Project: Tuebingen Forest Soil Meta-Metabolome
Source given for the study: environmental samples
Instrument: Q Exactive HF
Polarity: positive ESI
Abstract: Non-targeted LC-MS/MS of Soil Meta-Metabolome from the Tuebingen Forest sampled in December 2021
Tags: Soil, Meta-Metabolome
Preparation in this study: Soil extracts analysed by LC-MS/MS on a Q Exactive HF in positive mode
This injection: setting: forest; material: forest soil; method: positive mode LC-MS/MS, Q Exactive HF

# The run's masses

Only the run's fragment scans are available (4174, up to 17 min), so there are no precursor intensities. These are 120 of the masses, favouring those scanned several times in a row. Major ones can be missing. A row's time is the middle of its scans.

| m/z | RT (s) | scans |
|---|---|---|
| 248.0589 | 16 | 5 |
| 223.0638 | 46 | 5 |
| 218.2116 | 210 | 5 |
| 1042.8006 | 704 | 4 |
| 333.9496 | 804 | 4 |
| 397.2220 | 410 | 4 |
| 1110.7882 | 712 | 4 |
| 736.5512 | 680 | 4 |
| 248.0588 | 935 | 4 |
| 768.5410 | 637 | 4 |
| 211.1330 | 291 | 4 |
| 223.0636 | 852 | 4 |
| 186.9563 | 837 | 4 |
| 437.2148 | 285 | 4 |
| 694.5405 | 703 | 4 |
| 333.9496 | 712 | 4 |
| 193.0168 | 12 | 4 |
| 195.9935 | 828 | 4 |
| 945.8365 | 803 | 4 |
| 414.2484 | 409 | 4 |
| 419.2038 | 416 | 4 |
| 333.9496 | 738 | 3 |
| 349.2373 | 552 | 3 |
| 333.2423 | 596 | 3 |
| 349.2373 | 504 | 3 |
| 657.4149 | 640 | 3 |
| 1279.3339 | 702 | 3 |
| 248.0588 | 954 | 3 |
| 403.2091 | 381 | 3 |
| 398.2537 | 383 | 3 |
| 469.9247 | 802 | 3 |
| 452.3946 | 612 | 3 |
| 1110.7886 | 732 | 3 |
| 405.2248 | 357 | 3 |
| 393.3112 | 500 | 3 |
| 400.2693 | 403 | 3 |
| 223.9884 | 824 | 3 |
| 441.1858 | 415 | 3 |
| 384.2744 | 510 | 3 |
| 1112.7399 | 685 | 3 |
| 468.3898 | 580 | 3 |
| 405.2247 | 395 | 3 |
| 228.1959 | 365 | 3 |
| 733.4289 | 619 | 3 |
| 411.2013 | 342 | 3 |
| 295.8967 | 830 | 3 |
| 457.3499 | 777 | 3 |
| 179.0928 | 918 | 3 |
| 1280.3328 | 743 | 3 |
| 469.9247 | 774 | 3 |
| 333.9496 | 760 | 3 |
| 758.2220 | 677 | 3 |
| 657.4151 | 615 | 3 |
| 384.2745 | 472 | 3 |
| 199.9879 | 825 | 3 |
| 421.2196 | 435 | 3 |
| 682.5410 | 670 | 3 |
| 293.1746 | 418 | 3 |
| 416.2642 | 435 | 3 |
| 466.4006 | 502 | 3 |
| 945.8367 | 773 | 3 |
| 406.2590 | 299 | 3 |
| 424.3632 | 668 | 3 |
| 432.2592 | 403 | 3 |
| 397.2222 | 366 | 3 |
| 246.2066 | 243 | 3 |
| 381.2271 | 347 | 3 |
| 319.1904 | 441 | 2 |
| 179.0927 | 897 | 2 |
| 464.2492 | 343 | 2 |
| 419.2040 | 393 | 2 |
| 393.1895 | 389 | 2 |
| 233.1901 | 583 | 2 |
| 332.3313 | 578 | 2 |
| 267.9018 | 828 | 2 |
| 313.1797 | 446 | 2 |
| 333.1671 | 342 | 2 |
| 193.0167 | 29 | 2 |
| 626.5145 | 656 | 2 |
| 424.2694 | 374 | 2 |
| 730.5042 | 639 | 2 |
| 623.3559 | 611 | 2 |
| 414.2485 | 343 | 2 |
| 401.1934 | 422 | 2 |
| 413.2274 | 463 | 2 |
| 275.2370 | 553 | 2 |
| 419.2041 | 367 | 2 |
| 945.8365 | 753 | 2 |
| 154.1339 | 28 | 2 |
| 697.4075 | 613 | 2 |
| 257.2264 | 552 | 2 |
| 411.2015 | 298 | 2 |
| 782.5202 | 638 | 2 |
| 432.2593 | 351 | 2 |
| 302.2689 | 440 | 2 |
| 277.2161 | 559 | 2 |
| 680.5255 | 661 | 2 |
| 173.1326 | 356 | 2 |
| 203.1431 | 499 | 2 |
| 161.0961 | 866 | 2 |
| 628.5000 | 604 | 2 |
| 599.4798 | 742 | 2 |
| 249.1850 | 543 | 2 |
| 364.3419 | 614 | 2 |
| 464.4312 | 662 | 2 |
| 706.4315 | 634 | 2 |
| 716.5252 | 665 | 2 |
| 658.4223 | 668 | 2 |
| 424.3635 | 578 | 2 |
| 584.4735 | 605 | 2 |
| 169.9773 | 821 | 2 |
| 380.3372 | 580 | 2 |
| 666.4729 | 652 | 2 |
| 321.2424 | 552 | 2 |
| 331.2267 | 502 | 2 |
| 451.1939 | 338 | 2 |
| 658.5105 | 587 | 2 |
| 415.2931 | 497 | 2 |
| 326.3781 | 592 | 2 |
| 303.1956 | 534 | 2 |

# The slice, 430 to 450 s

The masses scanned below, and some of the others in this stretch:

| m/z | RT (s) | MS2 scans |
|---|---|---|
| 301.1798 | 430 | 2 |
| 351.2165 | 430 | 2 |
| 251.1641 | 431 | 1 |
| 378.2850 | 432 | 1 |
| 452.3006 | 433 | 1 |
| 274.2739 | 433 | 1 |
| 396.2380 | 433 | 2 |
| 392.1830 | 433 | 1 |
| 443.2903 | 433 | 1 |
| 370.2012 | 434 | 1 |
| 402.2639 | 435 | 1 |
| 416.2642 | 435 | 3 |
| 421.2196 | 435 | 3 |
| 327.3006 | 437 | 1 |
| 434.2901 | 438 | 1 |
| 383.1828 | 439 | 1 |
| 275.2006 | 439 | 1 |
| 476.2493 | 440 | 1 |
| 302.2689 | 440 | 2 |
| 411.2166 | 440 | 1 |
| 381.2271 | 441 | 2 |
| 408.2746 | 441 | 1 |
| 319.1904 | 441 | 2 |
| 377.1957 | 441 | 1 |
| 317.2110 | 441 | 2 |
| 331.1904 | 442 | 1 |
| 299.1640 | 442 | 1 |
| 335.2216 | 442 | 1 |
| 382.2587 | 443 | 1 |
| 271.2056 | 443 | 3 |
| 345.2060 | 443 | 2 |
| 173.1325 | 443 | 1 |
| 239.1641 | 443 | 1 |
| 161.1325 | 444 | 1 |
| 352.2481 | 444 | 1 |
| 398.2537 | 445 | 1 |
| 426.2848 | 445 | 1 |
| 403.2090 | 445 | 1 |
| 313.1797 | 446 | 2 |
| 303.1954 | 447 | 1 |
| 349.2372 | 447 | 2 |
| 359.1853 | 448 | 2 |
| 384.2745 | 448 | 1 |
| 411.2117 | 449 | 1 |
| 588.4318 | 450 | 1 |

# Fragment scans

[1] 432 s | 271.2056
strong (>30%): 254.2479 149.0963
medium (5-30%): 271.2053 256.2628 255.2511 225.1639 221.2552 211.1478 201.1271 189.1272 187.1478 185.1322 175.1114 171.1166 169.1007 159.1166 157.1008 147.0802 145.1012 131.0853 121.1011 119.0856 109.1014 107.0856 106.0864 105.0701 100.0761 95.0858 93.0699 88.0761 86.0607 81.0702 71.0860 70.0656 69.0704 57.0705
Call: Tentative composition C19H27O+. Confidence 0.79.
Assigned peaks:
271.2053 = C19H27O+ (precursor)
225.1639 = C17H21+ loss of C2H6O
211.1478 = C16H19+ loss of C3H8O
201.1271 = C14H17O+ loss of C5H10
189.1272 = C13H17O+ loss of C6H10
187.1478 = C14H19+ loss of C5H8O
185.1322 = C14H17+ loss of C5H10O
175.1114 = C12H15O+ loss of C7H12
171.1166 = C13H15+ loss of C6H12O
169.1007 = C13H13+ loss of C6H14O
159.1166 = C12H15+ loss of C7H12O
157.1008 = C12H13+ loss of C7H14O
149.0963 = C10H13O+ loss of C9H14
147.0802 = C10H11O+ loss of C9H16
145.1012 = C11H13+ loss of C8H14O
131.0853 = C10H11+ loss of C9H16O
119.0856 = C9H11+ loss of C10H16O
109.1014 = C8H13+ loss of C11H14O
107.0856 = C8H11+ loss of C11H16O
105.0701 = C8H9+ loss of C11H18O
95.0858 = C7H11+ loss of C12H16O
93.0699 = C7H9+ loss of C12H18O
81.0702 = C6H9+ loss of C13H18O
71.0860 = C5H11+
69.0704 = C5H9+
57.0705 = C4H9+

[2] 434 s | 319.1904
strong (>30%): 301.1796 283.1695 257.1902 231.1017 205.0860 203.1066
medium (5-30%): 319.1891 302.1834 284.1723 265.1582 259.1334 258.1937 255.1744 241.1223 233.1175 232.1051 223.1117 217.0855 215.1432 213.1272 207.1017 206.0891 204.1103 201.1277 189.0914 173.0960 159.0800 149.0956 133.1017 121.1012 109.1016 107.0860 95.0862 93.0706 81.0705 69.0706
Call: Likely formula C19H26O4 ([M+H]+, ion C19H27O4+). Confidence 0.93.
Assigned peaks:
319.1891 = C19H27O4+ (precursor)
301.1796 = C19H25O3+ loss of H2O
283.1695 = C19H23O2+ loss of 2 H2O
259.1334 = C16H19O3+ loss of C3H8O
257.1902 = C18H25O+ loss of CH2O3
255.1744 = C18H23O+ loss of CH2O2 + H2O
241.1223 = C16H17O2+
233.1175 = C14H17O3+ loss of C5H10O
231.1017 = C14H15O3+ loss of C5H12O
223.1117 = C16H15O+
217.0855 = C13H13O3+ loss of C6H14O
215.1432 = C15H19O+ loss of C4H8O3
213.1272 = C15H17O+ loss of C4H10O3
207.1017 = C12H15O3+ loss of C7H12O
205.0860 = C12H13O3+ loss of C7H14O
203.1066 = C13H15O2+ loss of C6H12O2
201.1277 = C14H17O+ loss of C5H10O3
189.0914 = C12H13O2+ loss of C7H14O2
173.0960 = C12H13O+ loss of C7H14O3
159.0800 = C11H11O+ loss of C8H16O3
149.0956 = C10H13O+ loss of C9H14O3
109.1016 = C8H13+
107.0860 = C8H11+
95.0862 = C7H11+
93.0706 = C7H9+
81.0705 = C6H9+
69.0706 = C5H9+

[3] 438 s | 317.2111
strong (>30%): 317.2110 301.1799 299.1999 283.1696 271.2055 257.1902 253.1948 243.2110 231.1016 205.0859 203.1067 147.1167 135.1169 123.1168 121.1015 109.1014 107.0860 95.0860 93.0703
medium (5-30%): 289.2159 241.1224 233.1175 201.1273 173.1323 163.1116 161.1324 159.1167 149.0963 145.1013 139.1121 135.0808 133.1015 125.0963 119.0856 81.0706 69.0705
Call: Composition C20H29O3+; not identified further. Confidence 1.00.
Assigned peaks:
317.2110 = C20H29O3+ (precursor)
301.1799 = C19H25O3+ loss of CH4
289.2159 = C19H29O2+ loss of CO
283.1696 = C19H23O2+
271.2055 = C19H27O+ loss of CH2O2
257.1902 = C18H25O+ loss of C2H4O2
253.1948 = C19H25+ loss of CH2O2 + H2O
243.2110 = C18H27+ loss of C2H2O3
233.1175 = C14H17O3+ loss of C6H12
231.1016 = C14H15O3+ loss of C6H14
205.0859 = C12H13O3+ loss of C8H16
203.1067 = C13H15O2+ loss of C7H14O
201.1273 = C14H17O+ loss of C6H12O2
173.1323 = C13H17+ loss of C7H12O3
163.1116 = C11H15O+ loss of C9H14O2
161.1324 = C12H17+ loss of C8H12O3
159.1167 = C12H15+ loss of C8H14O3
149.0963 = C10H13O+ loss of C10H16O2
147.1167 = C11H15+ loss of C9H14O3
145.1013 = C11H13+ loss of C9H16O3
139.1121 = C9H15O+ loss of C11H14O2
135.1169 = C10H15+ loss of C10H14O3
135.0808 = C9H11O+ loss of C11H18O2
125.0963 = C8H13O+ loss of C12H16O2
123.1168 = C9H15+ loss of C11H14O3
119.0856 = C9H11+ loss of C11H18O3
109.1014 = C8H13+
107.0860 = C8H11+
95.0860 = C7H11+
93.0703 = C7H9+
81.0706 = C6H9+
69.0705 = C5H9+

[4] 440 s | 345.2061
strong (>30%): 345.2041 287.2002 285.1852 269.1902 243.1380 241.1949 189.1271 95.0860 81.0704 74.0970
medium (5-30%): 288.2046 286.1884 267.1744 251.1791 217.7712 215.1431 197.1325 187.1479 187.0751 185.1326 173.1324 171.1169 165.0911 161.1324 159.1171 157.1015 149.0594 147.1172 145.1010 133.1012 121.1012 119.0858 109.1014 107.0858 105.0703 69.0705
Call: Neutral losses: C2H4O2 to 285.1852. Low-mass fragments fit 173.1324 C13H17+, 171.1169 C13H15+, 161.1324 C12H17+, 159.1171 C12H15+, 157.1015 C12H13+, 147.1172 C11H15+, 145.1010 C11H13+, 119.0858 C9H11+, 109.1014 C8H13+, 107.0858 C8H11+, 105.0703 C8H9+, 95.0860 C7H11+, 81.0704 C6H9+, 74.0970 C4H12N+, 69.0705 C5H9+. No formula scored well. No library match.

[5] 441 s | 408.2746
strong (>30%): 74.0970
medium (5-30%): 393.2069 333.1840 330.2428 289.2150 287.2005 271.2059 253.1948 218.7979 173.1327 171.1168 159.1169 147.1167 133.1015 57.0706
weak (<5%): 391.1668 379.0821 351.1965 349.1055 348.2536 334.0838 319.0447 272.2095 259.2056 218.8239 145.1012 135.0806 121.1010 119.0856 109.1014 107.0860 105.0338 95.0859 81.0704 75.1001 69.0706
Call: Tentative composition C23H38NO5+. Confidence 0.84.
Assigned peaks:
330.2428 = C21H32NO2+ loss of C2H6O3
287.2005 = C19H27O2+ loss of C4H11NO3
271.2059 = C19H27O+ loss of C4H11NO4
173.1327 = C13H17+
171.1168 = C13H15+
159.1169 = C12H15+
147.1167 = C11H15+
109.1014 = C8H13+
107.0860 = C8H11+
105.0338 = C7H5O+
95.0859 = C7H11+
81.0704 = C6H9+
57.0706 = C4H9+

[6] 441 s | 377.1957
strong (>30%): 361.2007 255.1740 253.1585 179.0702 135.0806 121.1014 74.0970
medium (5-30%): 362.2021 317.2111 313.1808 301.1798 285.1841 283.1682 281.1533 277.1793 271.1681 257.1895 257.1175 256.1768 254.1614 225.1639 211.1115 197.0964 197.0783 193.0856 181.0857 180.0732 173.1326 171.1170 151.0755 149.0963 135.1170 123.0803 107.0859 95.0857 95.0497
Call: Likely formula C21H28O6 ([M+H]+, ion C21H29O6+). Confidence 0.82.
Assigned peaks:
313.1808 = C20H25O3+ loss of CH2O2 + H2O
301.1798 = C19H25O3+ loss of C2H4O3
281.1533 = C19H21O2+
257.1895 = C18H25O+ loss of C3H4O5
257.1175 = C16H17O3+ loss of C5H12O3
255.1740 = C18H23O+ loss of C3H6O5
253.1585 = C18H21O+ loss of C3H8O5
225.1639 = C17H21+ loss of C4H8O6
211.1115 = C15H15O+ loss of C6H14O5
197.0964 = C14H13O+ loss of C7H16O5
193.0856 = C11H13O3+ loss of C10H16O3
181.0857 = C10H13O3+ loss of C11H16O3
179.0702 = C10H11O3+ loss of C11H18O3
173.1326 = C13H17+
171.1170 = C13H15+
151.0755 = C9H11O2+
149.0963 = C10H13O+
135.1170 = C10H15+
135.0806 = C9H11O+
123.0803 = C8H11O+
107.0859 = C8H11+
95.0857 = C7H11+
95.0497 = C6H7O+

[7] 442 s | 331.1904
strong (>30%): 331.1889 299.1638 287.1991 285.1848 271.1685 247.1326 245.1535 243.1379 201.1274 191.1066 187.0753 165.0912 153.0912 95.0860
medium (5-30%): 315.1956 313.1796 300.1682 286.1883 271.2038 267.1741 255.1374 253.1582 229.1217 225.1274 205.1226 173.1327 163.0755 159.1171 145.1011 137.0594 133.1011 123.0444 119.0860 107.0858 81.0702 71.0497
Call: Neutral losses: H2O to 313.1796, CH4O to 299.1638, CH2O2 to 285.1848, CH2O2 + H2O to 267.1741. Low-mass fragments fit 173.1327 C13H17+, 159.1171 C12H15+, 153.0912 C9H13O2+, 145.1011 C11H13+, 123.0444 C7H7O2+, 119.0860 C9H11+, 107.0858 C8H11+, 95.0860 C7H11+, 81.0702 C6H9+, 71.0497 C4H7O+. No formula scored well. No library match.

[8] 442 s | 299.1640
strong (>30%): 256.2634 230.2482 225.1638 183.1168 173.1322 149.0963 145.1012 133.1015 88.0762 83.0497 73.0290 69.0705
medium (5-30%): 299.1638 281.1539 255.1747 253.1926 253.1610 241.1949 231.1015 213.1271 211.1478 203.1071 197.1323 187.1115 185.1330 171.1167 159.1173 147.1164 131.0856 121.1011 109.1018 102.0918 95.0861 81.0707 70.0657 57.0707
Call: Neutral losses: H2O to 281.1539, CO2 to 255.1747, C5H8 to 231.1015, C2H2O3 to 225.1638. Low-mass fragments fit 171.1167 C13H15+, 159.1173 C12H15+, 149.0963 C10H13O+, 145.1012 C11H13+, 131.0856 C10H11+, 109.1018 C8H13+, 102.0918 C5H12NO+, 95.0861 C7H11+, 88.0762 C4H10NO+, 83.0497 C5H7O+, 70.0657 C4H8N+. No formula scored well. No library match.

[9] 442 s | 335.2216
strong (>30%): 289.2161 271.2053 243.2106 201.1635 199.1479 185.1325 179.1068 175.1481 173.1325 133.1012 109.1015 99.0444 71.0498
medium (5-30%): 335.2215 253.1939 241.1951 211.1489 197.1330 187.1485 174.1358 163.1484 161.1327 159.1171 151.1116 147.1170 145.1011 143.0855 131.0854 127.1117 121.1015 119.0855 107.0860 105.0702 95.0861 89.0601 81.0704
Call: Likely formula C20H30O4 ([M+H]+, ion C20H31O4+). Confidence 0.96.
Assigned peaks:
335.2215 = C20H31O4+ (precursor)
289.2161 = C19H29O2+ loss of CH2O2
271.2053 = C19H27O+ loss of CH2O2 + H2O
243.2106 = C18H27+ loss of C2H4O4
241.1951 = C18H25+ loss of C2H6O4
201.1635 = C15H21+ loss of C5H10O4
199.1479 = C15H19+ loss of C5H12O4
187.1485 = C14H19+ loss of C6H12O4
185.1325 = C14H17+ loss of C6H14O4
179.1068 = C11H15O2+ loss of C9H16O2
175.1481 = C13H19+ loss of C7H12O4
173.1325 = C13H17+ loss of C7H14O4
163.1484 = C12H19+ loss of C8H12O4
161.1327 = C12H17+ loss of C8H14O4
159.1171 = C12H15+ loss of C8H16O4
151.1116 = C10H15O+ loss of C10H16O3
147.1170 = C11H15+ loss of C9H16O4
145.1011 = C11H13+ loss of C9H18O4
143.0855 = C11H11+ loss of C9H20O4
131.0854 = C10H11+
127.1117 = C8H15O+
119.0855 = C9H11+
109.1015 = C8H13+
107.0860 = C8H11+
105.0702 = C8H9+
99.0444 = C5H7O2+
95.0861 = C7H11+
81.0704 = C6H9+
71.0498 = C4H7O+

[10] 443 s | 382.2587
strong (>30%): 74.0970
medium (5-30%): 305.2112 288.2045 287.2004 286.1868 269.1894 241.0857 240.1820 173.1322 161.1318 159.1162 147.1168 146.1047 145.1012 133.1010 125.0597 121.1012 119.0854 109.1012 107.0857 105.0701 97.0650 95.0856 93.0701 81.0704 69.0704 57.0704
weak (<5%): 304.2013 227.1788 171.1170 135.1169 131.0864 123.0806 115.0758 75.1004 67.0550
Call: Composition C21H36NO5+; not identified further. Confidence 0.99.
Assigned peaks:
305.2112 = C19H29O3+ loss of C2H7NO2
287.2004 = C19H27O2+
173.1322 = C13H17+
171.1170 = C13H15+
159.1162 = C12H15+
147.1168 = C11H15+
145.1012 = C11H13+
135.1169 = C10H15+
131.0864 = C10H11+
125.0597 = C7H9O2+
123.0806 = C8H11O+
119.0854 = C9H11+
115.0758 = C6H11O2+
109.1012 = C8H13+
107.0857 = C8H11+
105.0701 = C8H9+
97.0650 = C6H9O+
95.0856 = C7H11+
93.0701 = C7H9+
81.0704 = C6H9+
69.0704 = C5H9+
67.0550 = C5H7+
57.0704 = C4H9+

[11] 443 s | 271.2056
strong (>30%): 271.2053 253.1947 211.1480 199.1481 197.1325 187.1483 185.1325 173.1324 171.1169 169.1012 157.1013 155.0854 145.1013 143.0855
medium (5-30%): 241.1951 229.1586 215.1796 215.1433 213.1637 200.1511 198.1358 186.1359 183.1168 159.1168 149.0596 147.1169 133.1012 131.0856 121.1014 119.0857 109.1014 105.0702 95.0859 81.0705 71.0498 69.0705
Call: Composition C19H27O+; not identified further. Confidence 1.00.
Assigned peaks:
271.2053 = C19H27O+ (precursor)
253.1947 = C19H25+ loss of H2O
241.1951 = C18H25+ loss of CH2O
229.1586 = C16H21O+ loss of C3H6
215.1796 = C16H23+ loss of C3H4O
215.1433 = C15H19O+ loss of C4H8
213.1637 = C16H21+ loss of C3H6O
211.1480 = C16H19+ loss of C3H8O
199.1481 = C15H19+ loss of C4H8O
197.1325 = C15H17+ loss of C4H10O
187.1483 = C14H19+ loss of C5H8O
185.1325 = C14H17+ loss of C5H10O
183.1168 = C14H15+ loss of C5H12O
173.1324 = C13H17+ loss of C6H10O
171.1169 = C13H15+ loss of C6H12O
169.1012 = C13H13+ loss of C6H14O
159.1168 = C12H15+ loss of C7H12O
157.1013 = C12H13+ loss of C7H14O
155.0854 = C12H11+ loss of C7H16O
147.1169 = C11H15+ loss of C8H12O
145.1013 = C11H13+ loss of C8H14O
143.0855 = C11H11+ loss of C8H16O
131.0856 = C10H11+ loss of C9H16O
119.0857 = C9H11+ loss of C10H16O
109.1014 = C8H13+ loss of C11H14O
105.0702 = C8H9+ loss of C11H18O
95.0859 = C7H11+ loss of C12H16O
81.0705 = C6H9+ loss of C13H18O
71.0498 = C4H7O+
69.0705 = C5H9+

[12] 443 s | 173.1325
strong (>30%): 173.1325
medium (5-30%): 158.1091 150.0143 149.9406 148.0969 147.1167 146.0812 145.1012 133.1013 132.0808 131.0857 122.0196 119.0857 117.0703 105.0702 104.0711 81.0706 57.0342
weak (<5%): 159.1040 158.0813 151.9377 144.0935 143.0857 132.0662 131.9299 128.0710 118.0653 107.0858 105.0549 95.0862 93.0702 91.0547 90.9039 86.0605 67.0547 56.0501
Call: Composition C13H17+; not identified further. Confidence 0.96.
Assigned peaks:
173.1325 = C13H17+ (precursor)
158.1091 = C12H14+•
147.1167 = C11H15+ loss of C2H2
145.1012 = C11H13+ loss of C2H4
144.0935 = C11H12+•
143.0857 = C11H11+ loss of C2H6
131.0857 = C10H11+ loss of C3H6
119.0857 = C9H11+ loss of C4H6
117.0703 = C9H9+ loss of C4H8
107.0858 = C8H11+ loss of C5H6
105.0702 = C8H9+ loss of C5H8
95.0862 = C7H11+ loss of C6H6
93.0702 = C7H9+ loss of C6H8
91.0547 = C7H7+ loss of C6H10
81.0706 = C6H9+ loss of C7H8
67.0547 = C5H7+ loss of C8H10

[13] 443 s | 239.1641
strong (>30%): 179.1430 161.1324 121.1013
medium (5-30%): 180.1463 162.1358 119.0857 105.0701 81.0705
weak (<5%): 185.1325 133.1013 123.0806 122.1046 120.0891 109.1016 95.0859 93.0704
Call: Likely formula C14H22O3 ([M+H]+, ion C14H23O3+). Confidence 0.92.
Assigned peaks:
179.1430 = C12H19O+ loss of C2H4O2
161.1324 = C12H17+ loss of C2H6O3
119.0857 = C9H11+ loss of C5H12O3
105.0701 = C8H9+ loss of C6H14O3
93.0704 = C7H9+ loss of C7H14O3
81.0705 = C6H9+ loss of C8H14O3

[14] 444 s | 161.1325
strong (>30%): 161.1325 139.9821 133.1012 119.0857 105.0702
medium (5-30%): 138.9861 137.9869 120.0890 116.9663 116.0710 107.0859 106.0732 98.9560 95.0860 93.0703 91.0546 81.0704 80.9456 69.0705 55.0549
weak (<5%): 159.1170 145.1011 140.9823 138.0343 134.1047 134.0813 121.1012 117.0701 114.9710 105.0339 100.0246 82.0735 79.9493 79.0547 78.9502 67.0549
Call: Composition C12H17+; not identified further. Confidence 0.93.
Assigned peaks:
161.1325 = C12H17+ (precursor)
119.0857 = C9H11+ loss of C3H6
117.0701 = C9H9+ loss of C3H8
107.0859 = C8H11+ loss of C4H6
105.0702 = C8H9+ loss of C4H8
95.0860 = C7H11+ loss of C5H6
93.0703 = C7H9+ loss of C5H8
91.0546 = C7H7+ loss of C5H10
81.0704 = C6H9+ loss of C6H8
69.0705 = C5H9+ loss of C7H8
67.0549 = C5H7+ loss of C7H10
55.0549 = C4H7+ loss of C8H10

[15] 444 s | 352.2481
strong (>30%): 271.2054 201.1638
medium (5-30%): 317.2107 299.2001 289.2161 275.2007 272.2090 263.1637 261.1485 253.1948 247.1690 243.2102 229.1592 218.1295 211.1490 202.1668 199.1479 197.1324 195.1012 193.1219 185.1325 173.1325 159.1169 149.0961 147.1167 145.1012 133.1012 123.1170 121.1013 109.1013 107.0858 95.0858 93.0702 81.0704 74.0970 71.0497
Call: Likely formula C20H30O4 ([M+NH4]+, ion C20H34NO4+). Confidence 0.97.
Assigned peaks:
289.2161 = C19H29O2+ loss of CH5NO2
275.2007 = C18H27O2+ loss of C2H7NO2
271.2054 = C19H27O+
253.1948 = C19H25+
247.1690 = C16H23O2+ loss of C4H11NO2
201.1638 = C15H21+ loss of C5H13NO4
195.1012 = C11H15O3+ loss of C9H19NO
193.1219 = C12H17O2+ loss of C8H17NO2
185.1325 = C14H17+
173.1325 = C13H17+ loss of C7H17NO4
159.1169 = C12H15+ loss of C8H19NO4
149.0961 = C10H13O+
147.1167 = C11H15+
145.1012 = C11H13+
123.1170 = C9H15+
109.1013 = C8H13+
107.0858 = C8H11+
95.0858 = C7H11+
93.0702 = C7H9+
81.0704 = C6H9+
71.0497 = C4H7O+

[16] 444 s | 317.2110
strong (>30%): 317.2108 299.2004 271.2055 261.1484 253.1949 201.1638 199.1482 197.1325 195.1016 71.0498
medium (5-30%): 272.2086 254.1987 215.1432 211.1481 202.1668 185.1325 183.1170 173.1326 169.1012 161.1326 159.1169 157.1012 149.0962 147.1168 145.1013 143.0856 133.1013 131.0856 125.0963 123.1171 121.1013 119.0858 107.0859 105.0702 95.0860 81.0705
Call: Composition C20H29O3+; not identified further. Confidence 1.00.
Assigned peaks:
317.2108 = C20H29O3+ (precursor)
299.2004 = C20H27O2+ loss of H2O
271.2055 = C19H27O+ loss of CH2O2
261.1484 = C16H21O3+ loss of C4H8
253.1949 = C19H25+ loss of CH2O2 + H2O
215.1432 = C15H19O+ loss of C5H10O2
211.1481 = C16H19+ loss of C4H10O3
201.1638 = C15H21+ loss of C5H8O3
199.1482 = C15H19+ loss of C5H10O3
197.1325 = C15H17+ loss of C5H12O3
195.1016 = C11H15O3+ loss of C9H14
185.1325 = C14H17+ loss of C6H12O3
183.1170 = C14H15+ loss of C6H14O3
173.1326 = C13H17+ loss of C7H12O3
169.1012 = C13H13+ loss of C7H16O3
161.1326 = C12H17+ loss of C8H12O3
159.1169 = C12H15+ loss of C8H14O3
157.1012 = C12H13+ loss of C8H16O3
149.0962 = C10H13O+ loss of C10H16O2
147.1168 = C11H15+ loss of C9H14O3
145.1013 = C11H13+ loss of C9H16O3
143.0856 = C11H11+ loss of C9H18O3
131.0856 = C10H11+ loss of C10H18O3
125.0963 = C8H13O+ loss of C12H16O2
123.1171 = C9H15+ loss of C11H14O3
119.0858 = C9H11+ loss of C11H18O3
107.0859 = C8H11+
105.0702 = C8H9+
95.0860 = C7H11+
81.0705 = C6H9+
71.0498 = C4H7O+

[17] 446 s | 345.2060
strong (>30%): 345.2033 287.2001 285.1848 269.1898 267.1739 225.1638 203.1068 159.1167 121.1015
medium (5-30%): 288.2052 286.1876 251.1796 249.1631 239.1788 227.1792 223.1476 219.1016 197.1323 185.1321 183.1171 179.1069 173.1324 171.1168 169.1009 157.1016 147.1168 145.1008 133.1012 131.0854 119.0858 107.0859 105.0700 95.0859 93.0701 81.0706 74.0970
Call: Composition C21H29O4+; not identified further. Confidence 0.99.
Assigned peaks:
345.2033 = C21H29O4+ (precursor)
285.1848 = C19H25O2+ loss of C2H4O2
269.1898 = C19H25O+ loss of C2H4O3
251.1796 = C19H23+ loss of C2H6O4
227.1792 = C17H23+ loss of C4H6O4
225.1638 = C17H21+ loss of C4H8O4
219.1016 = C13H15O3+ loss of C8H14O
203.1068 = C13H15O2+ loss of C8H14O2
197.1323 = C15H17+ loss of C6H12O4
185.1321 = C14H17+ loss of C7H12O4
183.1171 = C14H15+ loss of C7H14O4
179.1069 = C11H15O2+ loss of C10H14O2
173.1324 = C13H17+ loss of C8H12O4
171.1168 = C13H15+ loss of C8H14O4
169.1009 = C13H13+ loss of C8H16O4
159.1167 = C12H15+ loss of C9H14O4
157.1016 = C12H13+ loss of C9H16O4
147.1168 = C11H15+ loss of C10H14O4
145.1008 = C11H13+
131.0854 = C10H11+
119.0858 = C9H11+
107.0859 = C8H11+
105.0700 = C8H9+
95.0859 = C7H11+
93.0701 = C7H9+
81.0706 = C6H9+

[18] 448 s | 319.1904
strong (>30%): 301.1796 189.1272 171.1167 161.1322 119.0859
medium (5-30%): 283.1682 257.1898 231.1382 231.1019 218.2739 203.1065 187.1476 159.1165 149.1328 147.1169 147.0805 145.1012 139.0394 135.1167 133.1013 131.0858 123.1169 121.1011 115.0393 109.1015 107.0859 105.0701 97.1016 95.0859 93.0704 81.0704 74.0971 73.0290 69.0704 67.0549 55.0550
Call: Composition C19H27O4+; not identified further. Confidence 0.98.
Assigned peaks:
301.1796 = C19H25O3+ loss of H2O
257.1898 = C18H25O+ loss of CH2O3
231.1382 = C15H19O2+ loss of C4H8O2
231.1019 = C14H15O3+ loss of C5H12O
203.1065 = C13H15O2+ loss of C6H12O2
189.1272 = C13H17O+ loss of C6H10O3
187.1476 = C14H19+ loss of C5H8O4
171.1167 = C13H15+ loss of C6H12O4
161.1322 = C12H17+ loss of C7H10O4
159.1165 = C12H15+ loss of C7H12O4
149.1328 = C11H17+ loss of C8H10O4
147.1169 = C11H15+ loss of C8H12O4
147.0805 = C10H11O+ loss of C9H16O3
145.1012 = C11H13+ loss of C8H14O4
139.0394 = C7H7O3+ loss of C12H20O
135.1167 = C10H15+ loss of C9H12O4
131.0858 = C10H11+ loss of C9H16O4
123.1169 = C9H15+ loss of C10H12O4
119.0859 = C9H11+
115.0393 = C5H7O3+
109.1015 = C8H13+
107.0859 = C8H11+
105.0701 = C8H9+
97.1016 = C7H13+
95.0859 = C7H11+
93.0704 = C7H9+
81.0704 = C6H9+
73.0290 = C3H5O2+
69.0704 = C5H9+
67.0549 = C5H7+
55.0550 = C4H7+

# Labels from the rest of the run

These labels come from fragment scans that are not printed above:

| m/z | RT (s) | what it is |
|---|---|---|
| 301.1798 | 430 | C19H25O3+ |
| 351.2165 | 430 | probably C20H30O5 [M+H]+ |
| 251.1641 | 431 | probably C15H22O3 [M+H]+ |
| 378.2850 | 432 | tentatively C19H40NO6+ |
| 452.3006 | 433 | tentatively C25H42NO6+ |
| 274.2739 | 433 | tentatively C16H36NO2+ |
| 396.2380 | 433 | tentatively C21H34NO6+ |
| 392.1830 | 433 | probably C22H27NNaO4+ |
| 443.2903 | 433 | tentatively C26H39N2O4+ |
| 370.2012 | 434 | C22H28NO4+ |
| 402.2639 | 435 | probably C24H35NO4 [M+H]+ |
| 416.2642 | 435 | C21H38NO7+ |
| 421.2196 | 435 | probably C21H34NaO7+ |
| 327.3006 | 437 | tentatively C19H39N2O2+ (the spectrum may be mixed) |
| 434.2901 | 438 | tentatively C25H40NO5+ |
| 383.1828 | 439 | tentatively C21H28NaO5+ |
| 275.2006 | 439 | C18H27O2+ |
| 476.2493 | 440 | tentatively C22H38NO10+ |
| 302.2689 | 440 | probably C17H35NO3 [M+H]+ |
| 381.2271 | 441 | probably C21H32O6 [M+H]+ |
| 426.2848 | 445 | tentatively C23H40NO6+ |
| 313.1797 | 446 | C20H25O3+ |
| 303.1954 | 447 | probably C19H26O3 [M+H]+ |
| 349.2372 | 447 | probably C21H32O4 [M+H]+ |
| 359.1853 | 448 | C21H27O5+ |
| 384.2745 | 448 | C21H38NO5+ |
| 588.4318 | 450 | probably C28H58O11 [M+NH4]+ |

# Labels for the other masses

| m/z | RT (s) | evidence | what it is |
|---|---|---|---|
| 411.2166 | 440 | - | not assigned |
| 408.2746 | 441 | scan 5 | tentatively C23H38NO5+ |
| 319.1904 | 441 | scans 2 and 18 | probably C19H26O4 [M+H]+ |
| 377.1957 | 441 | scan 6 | probably C21H28O6 [M+H]+ |
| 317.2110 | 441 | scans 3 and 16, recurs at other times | C20H29O3+ (perhaps background, or a peak's tail) |
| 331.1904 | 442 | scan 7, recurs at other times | not assigned (perhaps background, or a peak's tail) |
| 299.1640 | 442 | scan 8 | not assigned |
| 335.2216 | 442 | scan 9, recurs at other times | probably C20H30O4 [M+H]+ (perhaps background, or a peak's tail) |
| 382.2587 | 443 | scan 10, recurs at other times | C21H36NO5+ (perhaps background, or a peak's tail) |
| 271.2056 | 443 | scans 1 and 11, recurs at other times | tentatively C19H27O+ (perhaps background, or a peak's tail) |
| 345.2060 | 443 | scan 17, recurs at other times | C21H29O4+ (perhaps background, or a peak's tail) |
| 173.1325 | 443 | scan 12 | C13H17+ |
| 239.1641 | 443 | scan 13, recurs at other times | probably C14H22O3 [M+H]+ (perhaps background, or a peak's tail) |
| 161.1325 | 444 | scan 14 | C12H17+ |
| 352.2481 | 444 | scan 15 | probably C20H30O4 [M+NH4]+ |
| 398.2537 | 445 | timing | probably [M+NH4]+ of the molecule that gives 381.2271 (C21H32O6) |
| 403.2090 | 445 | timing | probably [M+Na]+ of the molecule that gives 381.2271 (C21H32O6) |
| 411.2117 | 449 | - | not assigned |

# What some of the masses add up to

- At 441 s, 3 masses probably come from one molecule, C21H32O6: 381.2271 [M+H]+, 403.2090 [M+Na]+ and 398.2537 [M+NH4]+.